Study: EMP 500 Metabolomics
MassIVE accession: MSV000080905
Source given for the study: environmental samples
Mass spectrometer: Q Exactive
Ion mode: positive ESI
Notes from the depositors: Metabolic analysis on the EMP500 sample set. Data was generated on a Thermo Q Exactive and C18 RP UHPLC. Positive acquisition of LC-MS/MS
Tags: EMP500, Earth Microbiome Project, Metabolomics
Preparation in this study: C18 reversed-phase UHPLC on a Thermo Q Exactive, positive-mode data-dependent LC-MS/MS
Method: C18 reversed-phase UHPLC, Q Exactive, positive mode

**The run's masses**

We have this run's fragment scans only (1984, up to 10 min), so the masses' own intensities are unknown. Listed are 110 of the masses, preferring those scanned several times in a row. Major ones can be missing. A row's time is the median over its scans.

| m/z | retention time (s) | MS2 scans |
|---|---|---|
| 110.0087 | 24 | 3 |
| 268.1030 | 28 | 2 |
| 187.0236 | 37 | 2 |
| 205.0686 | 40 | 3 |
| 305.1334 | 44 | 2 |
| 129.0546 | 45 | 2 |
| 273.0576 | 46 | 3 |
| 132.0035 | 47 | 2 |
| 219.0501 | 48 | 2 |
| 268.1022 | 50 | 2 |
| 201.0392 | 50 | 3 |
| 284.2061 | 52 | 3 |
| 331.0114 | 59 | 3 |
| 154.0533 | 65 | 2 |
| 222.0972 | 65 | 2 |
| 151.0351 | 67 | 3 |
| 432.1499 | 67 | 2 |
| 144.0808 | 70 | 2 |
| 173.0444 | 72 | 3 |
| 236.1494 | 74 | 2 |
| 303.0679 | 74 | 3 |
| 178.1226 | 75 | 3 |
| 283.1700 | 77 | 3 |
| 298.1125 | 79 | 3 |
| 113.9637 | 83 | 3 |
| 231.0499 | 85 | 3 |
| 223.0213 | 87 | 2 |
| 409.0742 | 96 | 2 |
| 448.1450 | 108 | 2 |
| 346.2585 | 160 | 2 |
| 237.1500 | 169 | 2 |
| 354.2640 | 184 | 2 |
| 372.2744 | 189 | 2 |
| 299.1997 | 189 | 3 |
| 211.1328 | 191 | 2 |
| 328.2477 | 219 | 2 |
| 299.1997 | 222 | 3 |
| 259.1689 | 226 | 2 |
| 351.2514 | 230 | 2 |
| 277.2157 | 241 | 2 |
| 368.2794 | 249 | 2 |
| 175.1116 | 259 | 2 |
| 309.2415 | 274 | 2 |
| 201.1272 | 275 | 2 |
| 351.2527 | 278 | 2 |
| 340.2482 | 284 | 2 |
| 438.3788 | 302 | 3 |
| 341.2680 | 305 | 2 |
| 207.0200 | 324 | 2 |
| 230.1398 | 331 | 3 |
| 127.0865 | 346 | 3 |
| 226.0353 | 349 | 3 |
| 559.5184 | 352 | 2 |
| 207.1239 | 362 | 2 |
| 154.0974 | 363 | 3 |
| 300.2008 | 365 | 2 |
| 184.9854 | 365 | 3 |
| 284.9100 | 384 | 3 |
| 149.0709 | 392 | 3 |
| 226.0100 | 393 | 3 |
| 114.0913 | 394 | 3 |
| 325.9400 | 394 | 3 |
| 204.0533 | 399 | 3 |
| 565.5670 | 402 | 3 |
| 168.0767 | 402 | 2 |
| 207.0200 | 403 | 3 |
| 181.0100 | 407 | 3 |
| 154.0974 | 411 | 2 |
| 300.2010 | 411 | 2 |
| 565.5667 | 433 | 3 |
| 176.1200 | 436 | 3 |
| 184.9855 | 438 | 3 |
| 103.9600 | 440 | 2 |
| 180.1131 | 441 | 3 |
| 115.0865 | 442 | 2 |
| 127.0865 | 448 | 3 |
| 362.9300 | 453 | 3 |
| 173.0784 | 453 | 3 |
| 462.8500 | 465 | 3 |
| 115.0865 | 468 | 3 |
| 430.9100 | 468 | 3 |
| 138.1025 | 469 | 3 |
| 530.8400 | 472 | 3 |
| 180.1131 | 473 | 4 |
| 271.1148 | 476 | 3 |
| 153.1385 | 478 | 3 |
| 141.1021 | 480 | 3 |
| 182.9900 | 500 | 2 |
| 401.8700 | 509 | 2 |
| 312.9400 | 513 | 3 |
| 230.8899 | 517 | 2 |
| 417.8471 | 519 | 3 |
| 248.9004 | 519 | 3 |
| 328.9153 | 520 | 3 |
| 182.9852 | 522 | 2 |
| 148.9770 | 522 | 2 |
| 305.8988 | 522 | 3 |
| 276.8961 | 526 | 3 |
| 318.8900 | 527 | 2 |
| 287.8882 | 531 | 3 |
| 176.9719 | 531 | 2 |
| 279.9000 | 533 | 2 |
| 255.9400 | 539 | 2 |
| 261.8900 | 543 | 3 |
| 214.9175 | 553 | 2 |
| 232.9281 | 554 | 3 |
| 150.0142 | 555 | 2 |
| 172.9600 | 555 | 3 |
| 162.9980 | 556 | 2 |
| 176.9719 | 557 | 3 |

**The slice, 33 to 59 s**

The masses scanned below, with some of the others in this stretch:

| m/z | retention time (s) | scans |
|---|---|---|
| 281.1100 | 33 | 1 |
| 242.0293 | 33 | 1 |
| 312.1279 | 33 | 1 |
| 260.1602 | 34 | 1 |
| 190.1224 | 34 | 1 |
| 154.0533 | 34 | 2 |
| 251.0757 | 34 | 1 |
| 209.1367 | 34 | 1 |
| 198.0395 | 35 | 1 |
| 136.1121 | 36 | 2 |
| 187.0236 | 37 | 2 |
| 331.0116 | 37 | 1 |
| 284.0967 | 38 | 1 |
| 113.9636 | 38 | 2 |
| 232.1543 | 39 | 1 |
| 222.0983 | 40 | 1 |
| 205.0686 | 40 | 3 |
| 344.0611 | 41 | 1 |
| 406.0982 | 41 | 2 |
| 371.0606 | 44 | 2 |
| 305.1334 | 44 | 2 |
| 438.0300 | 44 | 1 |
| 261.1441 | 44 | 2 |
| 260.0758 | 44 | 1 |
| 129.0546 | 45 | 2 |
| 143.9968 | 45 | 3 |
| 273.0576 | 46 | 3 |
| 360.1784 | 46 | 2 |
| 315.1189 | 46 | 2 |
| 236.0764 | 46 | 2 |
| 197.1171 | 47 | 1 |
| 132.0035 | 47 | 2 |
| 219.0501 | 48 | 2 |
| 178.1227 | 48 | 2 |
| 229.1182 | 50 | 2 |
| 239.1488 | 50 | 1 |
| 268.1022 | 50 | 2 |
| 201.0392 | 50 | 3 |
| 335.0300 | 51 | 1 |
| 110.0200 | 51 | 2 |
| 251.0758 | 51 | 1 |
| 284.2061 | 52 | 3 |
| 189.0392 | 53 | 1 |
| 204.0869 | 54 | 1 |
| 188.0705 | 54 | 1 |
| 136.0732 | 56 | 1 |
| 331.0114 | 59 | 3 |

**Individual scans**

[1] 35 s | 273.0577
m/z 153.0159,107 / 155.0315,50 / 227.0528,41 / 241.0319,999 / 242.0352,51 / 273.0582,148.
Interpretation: Ion C9H14NaO8+, likely [M+Na]+ of C9H14O8; structure open.

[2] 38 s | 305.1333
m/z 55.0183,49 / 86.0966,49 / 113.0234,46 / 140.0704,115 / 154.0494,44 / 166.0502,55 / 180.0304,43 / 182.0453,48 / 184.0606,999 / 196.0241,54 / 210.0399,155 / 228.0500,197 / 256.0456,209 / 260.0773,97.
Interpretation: Ion C12H21N2O7+, likely [M+H]+ of C12H20N2O7; structure open. A better scan would help confirm this.
Structure candidates for C12H20N2O7 [M+H]+, most likely first:
- 2-[[(1S)-1-carboxypentyl]carbamoylamino]pentanedioic acid, CCCCC(NC(=O)NC(CCC(=O)O)C(=O)O)C(=O)O 10%
- CC(C)CC(NC(=O)NC(CCC(=O)O)C(=O)O)C(=O)O 3%
- something else 87%

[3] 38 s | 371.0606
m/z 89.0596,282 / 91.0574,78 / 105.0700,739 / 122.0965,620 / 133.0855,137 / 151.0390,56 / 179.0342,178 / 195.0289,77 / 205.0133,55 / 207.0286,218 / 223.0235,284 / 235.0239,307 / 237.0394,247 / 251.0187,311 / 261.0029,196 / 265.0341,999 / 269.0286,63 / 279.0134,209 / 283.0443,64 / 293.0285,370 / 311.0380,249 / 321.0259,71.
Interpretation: Ion C15H15O11+, likely [M+H]+ of C15H14O11; structure open.

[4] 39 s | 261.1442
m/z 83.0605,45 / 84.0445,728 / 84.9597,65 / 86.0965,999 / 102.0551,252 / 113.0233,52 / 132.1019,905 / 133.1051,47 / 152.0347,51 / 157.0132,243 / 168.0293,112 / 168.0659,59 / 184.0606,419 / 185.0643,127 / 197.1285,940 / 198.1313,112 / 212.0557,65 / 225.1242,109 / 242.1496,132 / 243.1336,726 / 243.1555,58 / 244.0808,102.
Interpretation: Ion C11H21N2O5+, likely [M+H]+ of C11H20N2O5; structure open. Likely class: Carboxylic acids and derivatives.
Structure candidates for C11H20N2O5 [M+H]+, most likely first:
- glutamylisoleucine, CCC(C)C(NC(=O)C(N)CCC(=O)O)C(=O)O 43%
- Glu-Leu, CC(C)CC(NC(=O)C(N)CCC(=O)O)C(=O)O 3%
- gamma-Glu-Ile, CCC(C)C(NC(=O)CCC(N)C(=O)O)C(=O)O 3%
- something else 51%

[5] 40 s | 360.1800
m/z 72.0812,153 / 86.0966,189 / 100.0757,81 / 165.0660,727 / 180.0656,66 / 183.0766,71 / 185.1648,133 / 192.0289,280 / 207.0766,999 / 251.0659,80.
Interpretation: Best ion formula, uncertain: C20H26NO5+. A better scan would help confirm this. Some main peaks are unassigned, so the spectrum may be mixed.

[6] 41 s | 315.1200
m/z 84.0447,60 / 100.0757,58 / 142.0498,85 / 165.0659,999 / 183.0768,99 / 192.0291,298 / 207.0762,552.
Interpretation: Best ion formula, uncertain: C13H19N2O7+.

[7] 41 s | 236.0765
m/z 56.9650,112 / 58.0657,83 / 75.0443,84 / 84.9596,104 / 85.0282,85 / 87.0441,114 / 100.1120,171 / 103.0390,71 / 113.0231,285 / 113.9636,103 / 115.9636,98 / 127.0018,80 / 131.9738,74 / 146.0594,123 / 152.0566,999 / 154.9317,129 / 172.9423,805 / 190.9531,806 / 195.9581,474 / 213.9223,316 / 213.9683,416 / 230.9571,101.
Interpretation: Composition C8H14NO7+; not identified further. This ion alone may not settle the call.

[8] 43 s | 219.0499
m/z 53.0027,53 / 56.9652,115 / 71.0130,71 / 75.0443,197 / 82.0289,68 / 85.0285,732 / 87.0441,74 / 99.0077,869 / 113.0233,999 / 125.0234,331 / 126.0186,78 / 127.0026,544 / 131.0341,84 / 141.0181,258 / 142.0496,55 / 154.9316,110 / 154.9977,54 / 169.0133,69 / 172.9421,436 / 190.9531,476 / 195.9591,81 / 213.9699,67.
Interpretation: Ion C8H11O7+, likely [M+H]+ of C8H10O7; structure open.

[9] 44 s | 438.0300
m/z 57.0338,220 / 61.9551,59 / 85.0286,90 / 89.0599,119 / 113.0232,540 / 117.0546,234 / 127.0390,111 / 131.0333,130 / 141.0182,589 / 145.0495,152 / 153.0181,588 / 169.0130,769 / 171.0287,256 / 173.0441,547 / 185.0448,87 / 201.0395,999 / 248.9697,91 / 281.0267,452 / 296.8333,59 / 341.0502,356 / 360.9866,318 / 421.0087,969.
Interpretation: Low-mass fragments fit 127.0390 C6H7O3+, 117.0546 C5H9O3+, 113.0232 C5H5O3+, 89.0599 C4H9O2+, 57.0338 C3H5O+. No confident formula. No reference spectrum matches.

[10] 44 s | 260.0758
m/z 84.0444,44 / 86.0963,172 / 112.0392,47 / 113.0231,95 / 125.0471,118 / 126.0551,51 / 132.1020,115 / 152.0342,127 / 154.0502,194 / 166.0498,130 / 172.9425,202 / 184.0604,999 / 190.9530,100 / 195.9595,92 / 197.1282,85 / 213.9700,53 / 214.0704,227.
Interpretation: Ion C10H14NO7+, likely [M+H]+ of C10H13NO7; structure open.
Structure candidates for C10H13NO7 [M+H]+, most likely first:
- COC1CC2C(=O)NC(C(=O)O)(C(=O)O)C2(C)O1 10%
- COC(=O)C1CN(C(=O)OCC(=O)O)CCC1=O (in silico) 5%
- COC(=O)N1CCC(C(=O)OCC(=O)O)C(=O)C1 (in silico) 5%
- something else 80%

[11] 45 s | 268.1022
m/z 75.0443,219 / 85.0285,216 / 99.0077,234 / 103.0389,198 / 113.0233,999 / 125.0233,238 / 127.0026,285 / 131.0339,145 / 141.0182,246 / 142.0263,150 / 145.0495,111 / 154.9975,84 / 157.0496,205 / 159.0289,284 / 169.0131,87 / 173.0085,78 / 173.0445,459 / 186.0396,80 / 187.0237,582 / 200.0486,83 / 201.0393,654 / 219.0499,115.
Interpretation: Appears at about the same time as scan 1, and the two masses fit one molecule, C9H14O8, as [M+Na]+ there and [M+NH4]+ here. That would make the ion C9H18NO8+.

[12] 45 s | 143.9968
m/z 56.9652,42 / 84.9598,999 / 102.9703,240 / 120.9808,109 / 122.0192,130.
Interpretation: Likely inorganic or metal-containing ion.

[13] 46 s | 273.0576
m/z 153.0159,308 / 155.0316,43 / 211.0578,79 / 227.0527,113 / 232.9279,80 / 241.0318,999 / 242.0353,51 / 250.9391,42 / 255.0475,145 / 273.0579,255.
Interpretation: Ion C9H14NaO8+, likely [M+Na]+ of C9H14O8; structure open.

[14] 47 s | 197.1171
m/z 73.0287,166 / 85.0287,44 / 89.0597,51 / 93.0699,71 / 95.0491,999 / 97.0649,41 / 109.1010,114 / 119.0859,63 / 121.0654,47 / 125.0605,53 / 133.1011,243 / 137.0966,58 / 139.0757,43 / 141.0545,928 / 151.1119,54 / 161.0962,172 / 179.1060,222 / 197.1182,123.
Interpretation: Composition C11H17O3+; not identified further.

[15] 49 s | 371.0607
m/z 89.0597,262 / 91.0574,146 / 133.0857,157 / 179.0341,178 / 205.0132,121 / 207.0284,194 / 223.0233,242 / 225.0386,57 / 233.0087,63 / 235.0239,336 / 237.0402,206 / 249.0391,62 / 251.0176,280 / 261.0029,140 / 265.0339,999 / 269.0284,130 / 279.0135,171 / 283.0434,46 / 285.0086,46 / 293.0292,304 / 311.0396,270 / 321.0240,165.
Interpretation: Composition C15H15O11+; not identified further.

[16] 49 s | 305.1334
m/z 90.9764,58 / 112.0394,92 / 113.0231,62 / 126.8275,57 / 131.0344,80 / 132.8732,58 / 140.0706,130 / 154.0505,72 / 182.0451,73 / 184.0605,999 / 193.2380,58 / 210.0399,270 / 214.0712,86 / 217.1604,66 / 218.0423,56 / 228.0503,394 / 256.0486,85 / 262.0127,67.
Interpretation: Best ion formula, uncertain: C12H21N2O7+. A better scan would help confirm this.
Structure candidates for C12H20N2O7 [M+H]+, most likely first:
- 2-[[(1S)-1-carboxypentyl]carbamoylamino]pentanedioic acid, CCCCC(NC(=O)NC(CCC(=O)O)C(=O)O)C(=O)O 10%
- CC(C)CC(NC(=O)NC(CCC(=O)O)C(=O)O)C(=O)O 3%
- something else 87%

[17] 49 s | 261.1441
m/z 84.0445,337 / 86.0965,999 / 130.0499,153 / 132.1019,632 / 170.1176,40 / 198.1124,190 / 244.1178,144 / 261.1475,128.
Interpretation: Putatively gamma-Glutamylleucine (C11H20N2O5, [M+H]+): C(CC(=O)NC(CC(C)C)C(=O)O)C(N)C(=O)O No standard was run, so an isomer is possible.

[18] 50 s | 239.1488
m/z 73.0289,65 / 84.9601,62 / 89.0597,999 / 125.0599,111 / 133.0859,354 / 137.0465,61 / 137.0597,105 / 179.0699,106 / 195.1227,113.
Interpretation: Composition C10H23O6+; not identified further. May be an in-source fragment.

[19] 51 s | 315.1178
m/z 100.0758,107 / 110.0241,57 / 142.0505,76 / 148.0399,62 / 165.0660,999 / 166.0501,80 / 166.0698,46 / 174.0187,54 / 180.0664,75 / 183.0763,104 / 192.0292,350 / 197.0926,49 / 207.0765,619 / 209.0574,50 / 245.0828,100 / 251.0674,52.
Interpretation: Mass differences fit C5H8O4 to 183.0763. Best ion formula, uncertain: C13H19N2O7+.

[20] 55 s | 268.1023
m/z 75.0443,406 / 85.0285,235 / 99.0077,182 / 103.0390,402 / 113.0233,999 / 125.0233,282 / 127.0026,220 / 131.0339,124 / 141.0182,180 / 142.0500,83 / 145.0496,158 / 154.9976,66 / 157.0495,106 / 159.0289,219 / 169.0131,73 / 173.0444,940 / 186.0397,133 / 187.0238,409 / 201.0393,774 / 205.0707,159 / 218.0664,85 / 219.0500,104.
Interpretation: This mass peaks at the same time as that of scan 1, and the two masses fit one molecule, C9H14O8, as [M+Na]+ there and [M+NH4]+ here. The ion is then C9H18NO8+.

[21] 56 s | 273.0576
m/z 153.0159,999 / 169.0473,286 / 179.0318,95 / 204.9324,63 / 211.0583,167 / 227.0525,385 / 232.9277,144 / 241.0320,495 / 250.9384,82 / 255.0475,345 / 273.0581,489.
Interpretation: Ion C9H14NaO8+, likely [M+Na]+ of C9H14O8; structure open.

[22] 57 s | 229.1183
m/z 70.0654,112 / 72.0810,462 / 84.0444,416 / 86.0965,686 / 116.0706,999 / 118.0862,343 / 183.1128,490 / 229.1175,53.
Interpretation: Ion C10H17N2O4+, likely [M+H]+ of C10H16N2O4; structure open. Likely class: Carboxylic acids and derivatives.
Structure candidates for C10H16N2O4 [M+H]+, most likely first:
- Pyroglutamylvaline, CC(C)C(NC(=O)C1CCC(=O)N1)C(=O)O 24%
- Hydroxyprolyl-Proline, O=C(O)C1CCCN1C(=O)C1CC(O)CN1 3%
- CC(C)C(N)C(=O)N1C(=O)CCC1C(=O)O 3%
- something else 70%

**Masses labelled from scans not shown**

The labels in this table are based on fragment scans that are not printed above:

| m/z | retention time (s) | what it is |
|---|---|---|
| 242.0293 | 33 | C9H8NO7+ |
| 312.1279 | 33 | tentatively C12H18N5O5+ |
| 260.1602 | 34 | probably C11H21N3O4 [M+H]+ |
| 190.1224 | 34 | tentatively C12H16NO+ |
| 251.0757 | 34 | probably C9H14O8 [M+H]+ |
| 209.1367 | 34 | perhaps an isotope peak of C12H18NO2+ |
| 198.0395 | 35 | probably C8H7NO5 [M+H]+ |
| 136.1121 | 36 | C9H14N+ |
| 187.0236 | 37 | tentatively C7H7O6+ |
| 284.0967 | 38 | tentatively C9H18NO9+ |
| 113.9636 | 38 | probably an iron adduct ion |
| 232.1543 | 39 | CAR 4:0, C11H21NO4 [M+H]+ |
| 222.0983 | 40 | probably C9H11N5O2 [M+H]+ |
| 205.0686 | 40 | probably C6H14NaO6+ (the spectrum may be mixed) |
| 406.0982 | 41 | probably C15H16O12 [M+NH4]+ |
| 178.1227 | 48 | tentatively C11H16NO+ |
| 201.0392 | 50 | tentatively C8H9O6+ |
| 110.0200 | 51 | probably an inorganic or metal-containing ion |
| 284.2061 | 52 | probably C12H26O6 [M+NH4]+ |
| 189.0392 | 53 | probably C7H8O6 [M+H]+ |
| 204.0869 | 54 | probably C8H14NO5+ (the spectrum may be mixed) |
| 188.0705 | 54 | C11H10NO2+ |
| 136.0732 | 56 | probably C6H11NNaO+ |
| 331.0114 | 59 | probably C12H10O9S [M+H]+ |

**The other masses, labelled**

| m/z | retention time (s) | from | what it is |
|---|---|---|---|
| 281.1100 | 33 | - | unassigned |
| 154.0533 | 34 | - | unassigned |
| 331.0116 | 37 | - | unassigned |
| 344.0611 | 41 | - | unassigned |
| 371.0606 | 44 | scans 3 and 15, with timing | probably [M+H-H2O]+ of the molecule that gives 406.0982 (C15H16O12) |
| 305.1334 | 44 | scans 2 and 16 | probably C12H20N2O7 [M+H]+ |
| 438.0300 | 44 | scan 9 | unassigned |
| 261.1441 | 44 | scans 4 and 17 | putatively gamma-Glutamylleucine or an isomer, C11H20N2O5 [M+H]+ |
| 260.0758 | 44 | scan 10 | probably C10H13NO7 [M+H]+ |
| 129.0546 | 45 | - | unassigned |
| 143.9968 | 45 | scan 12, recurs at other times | probably an inorganic or metal-containing ion (perhaps background, or a peak's tail) |
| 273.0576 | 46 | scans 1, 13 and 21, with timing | probably [M+Na]+ of the molecule that gives 268.1022 (C9H14O8) |
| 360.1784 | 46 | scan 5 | tentatively C20H26NO5+ (the spectrum may be mixed) |
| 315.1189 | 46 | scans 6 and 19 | tentatively C13H19N2O7+ |
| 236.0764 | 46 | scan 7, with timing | probably [M+NH4]+ of the molecule that gives 219.0501 (C8H10O7) |
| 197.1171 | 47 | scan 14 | C11H17O3+ |
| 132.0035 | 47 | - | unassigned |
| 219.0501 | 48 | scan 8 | probably C8H10O7 [M+H]+ |
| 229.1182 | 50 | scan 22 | probably C10H16N2O4 [M+H]+ |
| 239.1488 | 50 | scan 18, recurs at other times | C10H23O6+ (perhaps background, or a peak's tail) |
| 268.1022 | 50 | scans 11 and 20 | probably C9H14O8 [M+NH4]+ |
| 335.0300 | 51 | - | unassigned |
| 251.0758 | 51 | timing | probably [M+H]+ of the molecule that gives 268.1022 (C9H14O8) |

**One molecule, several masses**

- At 41 s, 2 masses probably come from one molecule, C15H16O12: 406.0982 [M+NH4]+ and 371.0606 [M+H-H2O]+.
- At 48 s, 2 masses probably come from one molecule, C8H10O7: 219.0501 [M+H]+ and 236.0764 [M+NH4]+.
- At 50 s, 3 masses probably come from one molecule, C9H14O8: 268.1022 [M+NH4]+, 251.0758 [M+H]+ and 273.0576 [M+Na]+.